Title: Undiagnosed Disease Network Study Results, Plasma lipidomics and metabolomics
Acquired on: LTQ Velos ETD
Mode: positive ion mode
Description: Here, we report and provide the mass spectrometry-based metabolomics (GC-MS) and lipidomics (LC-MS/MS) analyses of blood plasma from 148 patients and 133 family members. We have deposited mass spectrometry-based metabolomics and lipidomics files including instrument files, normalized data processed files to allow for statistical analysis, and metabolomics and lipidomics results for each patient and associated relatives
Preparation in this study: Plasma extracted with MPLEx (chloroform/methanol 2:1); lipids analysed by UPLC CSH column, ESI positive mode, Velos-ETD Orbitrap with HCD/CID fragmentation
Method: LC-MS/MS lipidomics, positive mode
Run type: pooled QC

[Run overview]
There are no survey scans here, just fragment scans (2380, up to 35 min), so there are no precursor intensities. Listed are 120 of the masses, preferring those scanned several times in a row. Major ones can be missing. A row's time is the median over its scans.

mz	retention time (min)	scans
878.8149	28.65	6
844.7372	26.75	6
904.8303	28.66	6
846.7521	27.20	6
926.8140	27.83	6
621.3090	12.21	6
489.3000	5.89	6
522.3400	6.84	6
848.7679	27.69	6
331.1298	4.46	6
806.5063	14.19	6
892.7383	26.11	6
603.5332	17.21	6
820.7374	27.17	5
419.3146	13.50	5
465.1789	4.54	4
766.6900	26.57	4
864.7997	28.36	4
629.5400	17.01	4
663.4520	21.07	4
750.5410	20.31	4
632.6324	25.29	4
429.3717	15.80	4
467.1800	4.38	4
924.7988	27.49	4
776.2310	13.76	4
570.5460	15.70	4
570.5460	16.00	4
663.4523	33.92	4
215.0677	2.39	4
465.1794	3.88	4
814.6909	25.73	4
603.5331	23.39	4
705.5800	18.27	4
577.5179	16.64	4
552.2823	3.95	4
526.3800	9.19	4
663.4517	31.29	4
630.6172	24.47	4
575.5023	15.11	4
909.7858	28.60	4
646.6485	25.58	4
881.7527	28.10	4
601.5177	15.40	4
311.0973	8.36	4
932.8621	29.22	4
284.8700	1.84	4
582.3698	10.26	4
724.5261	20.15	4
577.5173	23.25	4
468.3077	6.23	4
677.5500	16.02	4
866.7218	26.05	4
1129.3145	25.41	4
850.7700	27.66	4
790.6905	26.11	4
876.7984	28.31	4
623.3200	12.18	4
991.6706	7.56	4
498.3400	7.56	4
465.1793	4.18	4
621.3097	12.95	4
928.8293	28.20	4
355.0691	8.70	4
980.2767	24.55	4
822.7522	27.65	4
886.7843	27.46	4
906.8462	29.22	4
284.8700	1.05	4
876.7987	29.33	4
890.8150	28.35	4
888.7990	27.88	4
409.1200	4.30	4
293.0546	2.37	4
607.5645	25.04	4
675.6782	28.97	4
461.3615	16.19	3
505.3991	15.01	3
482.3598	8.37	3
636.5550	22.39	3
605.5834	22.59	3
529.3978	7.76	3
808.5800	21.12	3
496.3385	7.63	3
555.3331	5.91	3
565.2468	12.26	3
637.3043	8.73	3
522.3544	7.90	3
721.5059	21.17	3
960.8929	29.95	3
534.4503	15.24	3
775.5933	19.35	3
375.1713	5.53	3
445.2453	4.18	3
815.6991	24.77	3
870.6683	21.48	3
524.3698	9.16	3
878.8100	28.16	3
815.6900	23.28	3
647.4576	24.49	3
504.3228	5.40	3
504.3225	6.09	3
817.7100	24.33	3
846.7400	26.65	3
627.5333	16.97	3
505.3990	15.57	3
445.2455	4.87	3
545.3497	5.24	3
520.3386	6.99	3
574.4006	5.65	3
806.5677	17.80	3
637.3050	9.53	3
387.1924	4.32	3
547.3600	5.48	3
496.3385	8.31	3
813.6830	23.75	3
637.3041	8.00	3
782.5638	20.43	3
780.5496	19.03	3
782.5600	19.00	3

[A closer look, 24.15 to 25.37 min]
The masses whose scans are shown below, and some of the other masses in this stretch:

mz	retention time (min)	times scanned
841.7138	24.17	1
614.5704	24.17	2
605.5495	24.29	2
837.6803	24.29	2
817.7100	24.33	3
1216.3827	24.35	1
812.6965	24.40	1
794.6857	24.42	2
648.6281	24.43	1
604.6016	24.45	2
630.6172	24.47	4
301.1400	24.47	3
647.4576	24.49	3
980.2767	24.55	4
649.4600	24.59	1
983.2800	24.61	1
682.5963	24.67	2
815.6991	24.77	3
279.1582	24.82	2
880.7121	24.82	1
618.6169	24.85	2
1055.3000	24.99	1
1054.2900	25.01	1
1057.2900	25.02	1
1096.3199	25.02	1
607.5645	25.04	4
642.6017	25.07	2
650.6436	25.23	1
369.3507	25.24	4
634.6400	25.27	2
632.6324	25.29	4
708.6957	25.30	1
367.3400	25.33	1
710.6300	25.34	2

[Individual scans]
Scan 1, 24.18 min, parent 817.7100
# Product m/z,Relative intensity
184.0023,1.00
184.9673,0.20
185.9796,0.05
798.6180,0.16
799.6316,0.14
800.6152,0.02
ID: Ion formula probably C47H98N2O6P+. A better scan would help confirm this.

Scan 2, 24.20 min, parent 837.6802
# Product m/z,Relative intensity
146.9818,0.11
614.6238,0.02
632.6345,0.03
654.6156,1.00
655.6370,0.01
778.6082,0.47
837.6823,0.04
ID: Likely the lipid SM 42:1;O2 (C47H95N2O6P, [M+Na]+).
Assigned peaks:
  837.6823 precursor
  778.6082 C44H86NNaO6P+ loss of C3H9N
  146.9818 C2H5NaO4P+

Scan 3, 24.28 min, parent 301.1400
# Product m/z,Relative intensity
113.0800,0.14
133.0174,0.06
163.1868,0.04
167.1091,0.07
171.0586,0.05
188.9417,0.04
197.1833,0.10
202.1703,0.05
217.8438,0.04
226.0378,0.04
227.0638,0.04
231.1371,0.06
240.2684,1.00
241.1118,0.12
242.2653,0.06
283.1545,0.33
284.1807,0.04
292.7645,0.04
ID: Ion formula probably C16H22NaO4+.

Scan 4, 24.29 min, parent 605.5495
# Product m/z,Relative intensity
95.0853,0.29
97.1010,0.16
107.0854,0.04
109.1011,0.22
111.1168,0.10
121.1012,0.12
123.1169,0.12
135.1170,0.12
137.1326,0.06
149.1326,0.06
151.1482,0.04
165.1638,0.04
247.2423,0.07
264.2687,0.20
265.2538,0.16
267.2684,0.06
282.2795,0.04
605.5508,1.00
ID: Ion C39H73O4+, likely [M+H-H2O]+ of C39H74O5; structure open.
Assigned peaks:
  605.5508 precursor
  267.2684 C18H35O+
  247.2423 C18H31+
  165.1638 C12H21+
  151.1482 C11H19+
  149.1326 C11H17+
  137.1326 C10H17+
  135.1170 C10H15+
  123.1169 C9H15+
  121.1012 C9H13+
  111.1168 C8H15+
  109.1011 C8H13+
  107.0854 C8H11+
  97.1010 C7H13+
  95.0853 C7H11+

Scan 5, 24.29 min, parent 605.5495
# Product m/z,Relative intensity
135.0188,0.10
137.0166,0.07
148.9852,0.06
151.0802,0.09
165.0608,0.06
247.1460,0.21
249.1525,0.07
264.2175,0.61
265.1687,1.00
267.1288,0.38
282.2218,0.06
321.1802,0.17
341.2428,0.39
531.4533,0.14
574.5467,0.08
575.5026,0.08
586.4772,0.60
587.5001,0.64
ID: Composition C39H73O4+; not identified further. A better scan would help confirm this. Some main peaks are unassigned, so the spectrum may be mixed.

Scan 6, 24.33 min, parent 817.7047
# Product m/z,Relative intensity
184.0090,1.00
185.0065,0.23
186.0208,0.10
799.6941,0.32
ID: Ion formula probably C47H96N2O6P+. The selected precursor is its M+2 isotope peak.

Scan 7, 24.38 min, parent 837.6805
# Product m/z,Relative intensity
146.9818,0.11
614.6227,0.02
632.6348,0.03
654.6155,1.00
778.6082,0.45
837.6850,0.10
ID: Likely the lipid SM 42:1;O2 (C47H95N2O6P, [M+Na]+).
Assigned peaks:
  837.6850 precursor
  778.6082 C44H86NNaO6P+ loss of C3H9N
  146.9818 C2H5NaO4P+

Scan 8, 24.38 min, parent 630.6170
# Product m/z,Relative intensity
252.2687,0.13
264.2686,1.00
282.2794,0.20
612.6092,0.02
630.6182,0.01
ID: A weak lead: Cer 42:2;O2, C42H81NO3, [M+H-H2O]+.
Assigned peaks:
  630.6182 precursor
  282.2794 C18H36NO+
  264.2686 C18H34N+
  252.2687 C17H34N+

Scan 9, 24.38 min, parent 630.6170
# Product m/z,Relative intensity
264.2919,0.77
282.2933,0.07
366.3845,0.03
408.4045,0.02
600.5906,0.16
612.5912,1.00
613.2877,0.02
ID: Ion formula probably C42H80NO2+. A better scan would help confirm this. Some main peaks are unassigned, so the spectrum may be mixed.

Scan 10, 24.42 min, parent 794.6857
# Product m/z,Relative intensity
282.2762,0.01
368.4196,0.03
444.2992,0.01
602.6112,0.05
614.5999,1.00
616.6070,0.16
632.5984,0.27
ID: Ion C48H92NO7+, likely [M+H-H2O]+ of C48H93NO8; structure open. A better scan would help confirm this.
Assigned peaks:
  632.5984 C41H78NO3+
  614.5999 C42H78O2+•

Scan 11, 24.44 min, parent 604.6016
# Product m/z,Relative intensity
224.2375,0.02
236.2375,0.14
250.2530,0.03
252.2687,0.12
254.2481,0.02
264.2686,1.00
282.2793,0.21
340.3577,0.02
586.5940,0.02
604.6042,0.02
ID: The fragments point to ceramide: Cer 18:1;O2/22:0, C40H79NO3, [M+H-H2O]+.
Assigned peaks:
  604.6042 precursor
  282.2793 C18H36NO+
  264.2686 C18H34N+
  252.2687 C17H34N+
  236.2375 C16H30N+

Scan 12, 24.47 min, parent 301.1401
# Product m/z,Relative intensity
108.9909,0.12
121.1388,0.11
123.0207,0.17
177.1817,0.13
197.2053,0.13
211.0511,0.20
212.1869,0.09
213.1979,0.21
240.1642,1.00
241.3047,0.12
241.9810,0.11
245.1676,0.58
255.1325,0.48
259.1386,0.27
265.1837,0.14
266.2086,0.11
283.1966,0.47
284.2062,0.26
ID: Composition C16H22NaO4+; not identified further. Another ion of the same compound would help confirm this.

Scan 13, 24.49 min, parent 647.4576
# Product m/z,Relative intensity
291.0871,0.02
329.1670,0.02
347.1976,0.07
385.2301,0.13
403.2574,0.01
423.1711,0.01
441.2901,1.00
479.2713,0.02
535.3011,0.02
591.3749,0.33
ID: Tentatively Irgafos 168, CC(C)(C)c1ccc(OP(Oc2ccc(C(C)(C)C)cc2C(C)(C)C)Oc2ccc(C(C)(C)C)cc2C(C)(C)C)c(C(C)(C)C)c1 (C42H63O3P, [M+H]+). A better scan would help confirm this.
Candidates for C42H63O3P [M+H]+, with the chance of each:
  Irgafos 168, CC(C)(C)c1ccc(OP(Oc2ccc(C(C)(C)C)cc2C(C)(C)C)Oc2ccc(C(C)(C)C)cc2C(C)(C)C)c(C(C)(C)C)c1: 70%
  none of these: 30%

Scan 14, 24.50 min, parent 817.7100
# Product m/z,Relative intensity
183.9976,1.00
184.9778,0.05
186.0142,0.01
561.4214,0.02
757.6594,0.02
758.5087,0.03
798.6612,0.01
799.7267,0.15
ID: Ion formula probably C47H98N2O6P+. A better scan would help confirm this. Some main peaks are unassigned, so the spectrum may be mixed.

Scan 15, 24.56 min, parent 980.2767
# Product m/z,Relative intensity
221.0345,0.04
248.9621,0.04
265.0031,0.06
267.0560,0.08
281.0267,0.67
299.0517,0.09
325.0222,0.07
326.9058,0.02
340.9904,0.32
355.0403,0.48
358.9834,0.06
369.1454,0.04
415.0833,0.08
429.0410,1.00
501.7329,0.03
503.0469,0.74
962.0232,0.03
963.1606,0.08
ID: Reads as siloxane background ion. A better scan would help confirm this.

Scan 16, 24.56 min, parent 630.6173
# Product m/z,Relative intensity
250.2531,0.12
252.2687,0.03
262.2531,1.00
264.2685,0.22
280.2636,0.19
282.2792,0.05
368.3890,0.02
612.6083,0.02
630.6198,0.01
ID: Composition C42H80NO2+; not identified further.
Assigned peaks:
  630.6198 precursor
  282.2792 C18H36NO+
  280.2636 C18H34NO+
  264.2685 C18H34N+
  262.2531 C18H32N+
  250.2531 C17H32N+

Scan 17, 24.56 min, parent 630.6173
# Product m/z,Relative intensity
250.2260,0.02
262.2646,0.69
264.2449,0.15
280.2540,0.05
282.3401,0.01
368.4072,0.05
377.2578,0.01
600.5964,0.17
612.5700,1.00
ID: Composition C42H80NO2+; not identified further. A better scan would help confirm this. Some main peaks are unassigned, so the spectrum may be mixed.

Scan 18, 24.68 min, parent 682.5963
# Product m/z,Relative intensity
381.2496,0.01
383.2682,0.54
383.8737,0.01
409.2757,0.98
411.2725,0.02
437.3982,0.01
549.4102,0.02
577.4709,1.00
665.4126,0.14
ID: Composition C41H80NO6+; not identified further. A better scan would help confirm this. Some main peaks are unassigned, so the spectrum may be mixed.

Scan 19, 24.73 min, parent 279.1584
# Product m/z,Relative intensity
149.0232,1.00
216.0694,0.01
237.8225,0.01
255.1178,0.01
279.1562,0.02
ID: Ion C16H23O4+, likely [M+H]+ of C16H22O4; structure open. Class: Benzene and substituted derivatives.
Assigned peaks:
  279.1562 precursor
  149.0232 C8H5O3+
Candidates for C16H22O4 [M+H]+, with the chance of each:
  Dibutyl phthalate, CCCCOC(=O)c1ccccc1C(=O)OCCCC: 27%
  Diisobutyl phthalate, CC(C)COC(=O)c1ccccc1C(=O)OCC(C)C: 7%
  Octyl hydrogen phthalate, CCCCCCCCOC(=O)c1ccccc1C(=O)O: 6%
  none of these: 60%

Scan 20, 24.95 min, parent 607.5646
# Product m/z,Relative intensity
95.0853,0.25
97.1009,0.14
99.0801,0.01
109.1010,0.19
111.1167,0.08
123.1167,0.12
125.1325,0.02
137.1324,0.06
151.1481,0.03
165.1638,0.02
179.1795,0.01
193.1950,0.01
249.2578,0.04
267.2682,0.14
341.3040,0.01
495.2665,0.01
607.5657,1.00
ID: Composition C39H75O4+; not identified further.
Assigned peaks:
  607.5657 precursor
  267.2682 C18H35O+
  249.2578 C18H33+
  179.1795 C13H23+
  165.1638 C12H21+
  151.1481 C11H19+
  137.1324 C10H17+
  125.1325 C9H17+
  123.1167 C9H15+
  111.1167 C8H15+
  109.1010 C8H13+
  97.1009 C7H13+
  95.0853 C7H11+

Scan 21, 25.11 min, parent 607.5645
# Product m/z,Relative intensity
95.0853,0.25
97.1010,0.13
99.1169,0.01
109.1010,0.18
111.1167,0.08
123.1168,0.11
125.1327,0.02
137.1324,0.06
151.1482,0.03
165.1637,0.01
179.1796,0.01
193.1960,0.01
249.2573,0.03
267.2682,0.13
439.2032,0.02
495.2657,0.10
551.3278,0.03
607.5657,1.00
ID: Composition C39H75O4+; not identified further. Class: Glycerolipids.
Assigned peaks:
  607.5657 precursor
  267.2682 C18H35O+
  249.2573 C18H33+
  165.1637 C12H21+
  151.1482 C11H19+
  137.1324 C10H17+
  125.1327 C9H17+
  123.1168 C9H15+
  111.1167 C8H15+
  109.1010 C8H13+
  97.1010 C7H13+
  95.0853 C7H11+

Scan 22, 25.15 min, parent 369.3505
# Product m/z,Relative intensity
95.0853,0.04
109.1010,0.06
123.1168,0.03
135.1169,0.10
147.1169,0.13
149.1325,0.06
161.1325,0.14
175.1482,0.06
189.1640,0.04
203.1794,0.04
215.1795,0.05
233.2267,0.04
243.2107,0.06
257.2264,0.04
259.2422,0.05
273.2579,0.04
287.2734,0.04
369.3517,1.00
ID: Composition C27H45+; not identified further.
Assigned peaks:
  369.3517 precursor
  287.2734 C21H35+ loss of C6H10
  273.2579 C20H33+ loss of C7H12
  259.2422 C19H31+
  257.2264 C19H29+
  243.2107 C18H27+
  233.2267 C17H29+
  215.1795 C16H23+
  203.1794 C15H23+
  189.1640 C14H21+
  175.1482 C13H19+
  161.1325 C12H17+
  149.1325 C11H17+
  147.1169 C11H15+
  135.1169 C10H15+
  123.1168 C9H15+
  109.1010 C8H13+
  95.0853 C7H11+

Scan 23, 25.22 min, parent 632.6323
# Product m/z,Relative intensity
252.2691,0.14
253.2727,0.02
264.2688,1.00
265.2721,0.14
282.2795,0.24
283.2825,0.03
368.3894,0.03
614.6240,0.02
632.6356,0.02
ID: Composition C42H82NO2+; not identified further.
Assigned peaks:
  632.6356 precursor
  282.2795 C18H36NO+
  264.2688 C18H34N+
  252.2691 C17H34N+

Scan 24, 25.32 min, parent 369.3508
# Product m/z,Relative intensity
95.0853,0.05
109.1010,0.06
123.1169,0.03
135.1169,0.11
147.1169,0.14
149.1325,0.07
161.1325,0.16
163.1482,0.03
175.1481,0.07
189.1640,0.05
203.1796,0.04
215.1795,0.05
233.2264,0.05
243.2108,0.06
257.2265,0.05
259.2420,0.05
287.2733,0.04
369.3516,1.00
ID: Composition C27H45+; not identified further.
Assigned peaks:
  369.3516 precursor
  287.2733 C21H35+ loss of C6H10
  259.2420 C19H31+
  257.2265 C19H29+
  243.2108 C18H27+
  233.2264 C17H29+
  215.1795 C16H23+
  203.1796 C15H23+
  189.1640 C14H21+
  175.1481 C13H19+
  163.1482 C12H19+
  161.1325 C12H17+
  149.1325 C11H17+
  147.1169 C11H15+
  135.1169 C10H15+
  123.1169 C9H15+
  109.1010 C8H13+
  95.0853 C7H11+

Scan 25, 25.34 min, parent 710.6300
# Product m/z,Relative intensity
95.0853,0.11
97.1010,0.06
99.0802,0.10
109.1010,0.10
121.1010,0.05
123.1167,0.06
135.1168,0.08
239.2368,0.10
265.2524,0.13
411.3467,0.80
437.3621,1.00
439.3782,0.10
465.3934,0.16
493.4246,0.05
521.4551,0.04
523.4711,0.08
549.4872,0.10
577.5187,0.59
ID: Level 3: TG 40:1 | C43H80O6 | [M+NH4]+.
Assigned peaks:
  577.5187 C37H69O4+
  549.4872 C35H65O4+
  523.4711 C33H63O4+
  521.4551 C33H61O4+
  493.4246 C31H57O4+
  465.3934 C29H53O4+
  439.3782 C27H51O4+
  437.3621 C27H49O4+
  411.3467 C25H47O4+
  265.2524 C18H33O+
  239.2368 C16H31O+
  135.1168 C10H15+
  123.1167 C9H15+
  121.1010 C9H13+
  109.1010 C8H13+
  99.0802 C6H11O+
  97.1010 C7H13+
  95.0853 C7H11+

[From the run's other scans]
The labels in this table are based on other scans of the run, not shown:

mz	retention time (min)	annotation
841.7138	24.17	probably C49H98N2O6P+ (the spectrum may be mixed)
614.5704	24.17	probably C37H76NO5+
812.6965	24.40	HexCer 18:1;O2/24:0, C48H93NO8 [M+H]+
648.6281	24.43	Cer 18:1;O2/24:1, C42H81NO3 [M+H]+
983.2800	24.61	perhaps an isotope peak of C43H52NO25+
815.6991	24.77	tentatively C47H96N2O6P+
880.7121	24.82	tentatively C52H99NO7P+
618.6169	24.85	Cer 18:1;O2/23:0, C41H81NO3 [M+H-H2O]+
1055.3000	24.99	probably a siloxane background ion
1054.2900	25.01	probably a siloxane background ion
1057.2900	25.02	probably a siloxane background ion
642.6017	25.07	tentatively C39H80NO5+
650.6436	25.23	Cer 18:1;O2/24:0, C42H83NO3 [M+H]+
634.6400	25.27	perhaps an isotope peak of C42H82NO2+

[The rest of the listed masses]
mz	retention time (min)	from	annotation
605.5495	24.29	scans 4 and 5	probably C39H74O5 [M+H-H2O]+
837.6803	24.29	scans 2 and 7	likely SM 42:1;O2, C47H95N2O6P [M+Na]+
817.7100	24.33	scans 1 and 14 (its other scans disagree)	tentatively C47H98N2O6P+
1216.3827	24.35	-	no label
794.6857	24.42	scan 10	probably C48H93NO8 [M+H-H2O]+
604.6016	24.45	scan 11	Cer 18:1;O2/22:0, C40H79NO3 [M+H-H2O]+
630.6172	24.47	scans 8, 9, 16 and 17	tentatively Cer 42:2;O2, C42H81NO3 [M+H-H2O]+
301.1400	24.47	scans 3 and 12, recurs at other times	tentatively C16H22NaO4+ (perhaps background, or a peak's tail)
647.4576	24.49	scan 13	tentatively Irgafos 168, C42H63O3P [M+H]+, usually a lab contaminant
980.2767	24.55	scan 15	probably a siloxane background ion
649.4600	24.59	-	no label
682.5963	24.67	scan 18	probably C41H80NO6+ (the spectrum may be mixed)
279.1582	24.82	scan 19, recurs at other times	probably C16H22O4 [M+H]+ (perhaps background, or a peak's tail)
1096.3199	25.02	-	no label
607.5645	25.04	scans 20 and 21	C39H75O4+
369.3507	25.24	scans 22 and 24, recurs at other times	C27H45+ (perhaps background, or a peak's tail)
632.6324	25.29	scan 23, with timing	probably [M+H-H2O]+ of the molecule that gives 650.6436 (Cer 18:1;O2/24:0)
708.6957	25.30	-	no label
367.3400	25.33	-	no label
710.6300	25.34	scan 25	TG 40:1, C43H80O6 [M+NH4]+

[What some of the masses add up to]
- At 25.23 min, 2 masses probably come from one molecule, Cer 18:1;O2/24:0 (C42H83NO3): 650.6436 [M+H]+ and 632.6324 [M+H-H2O]+.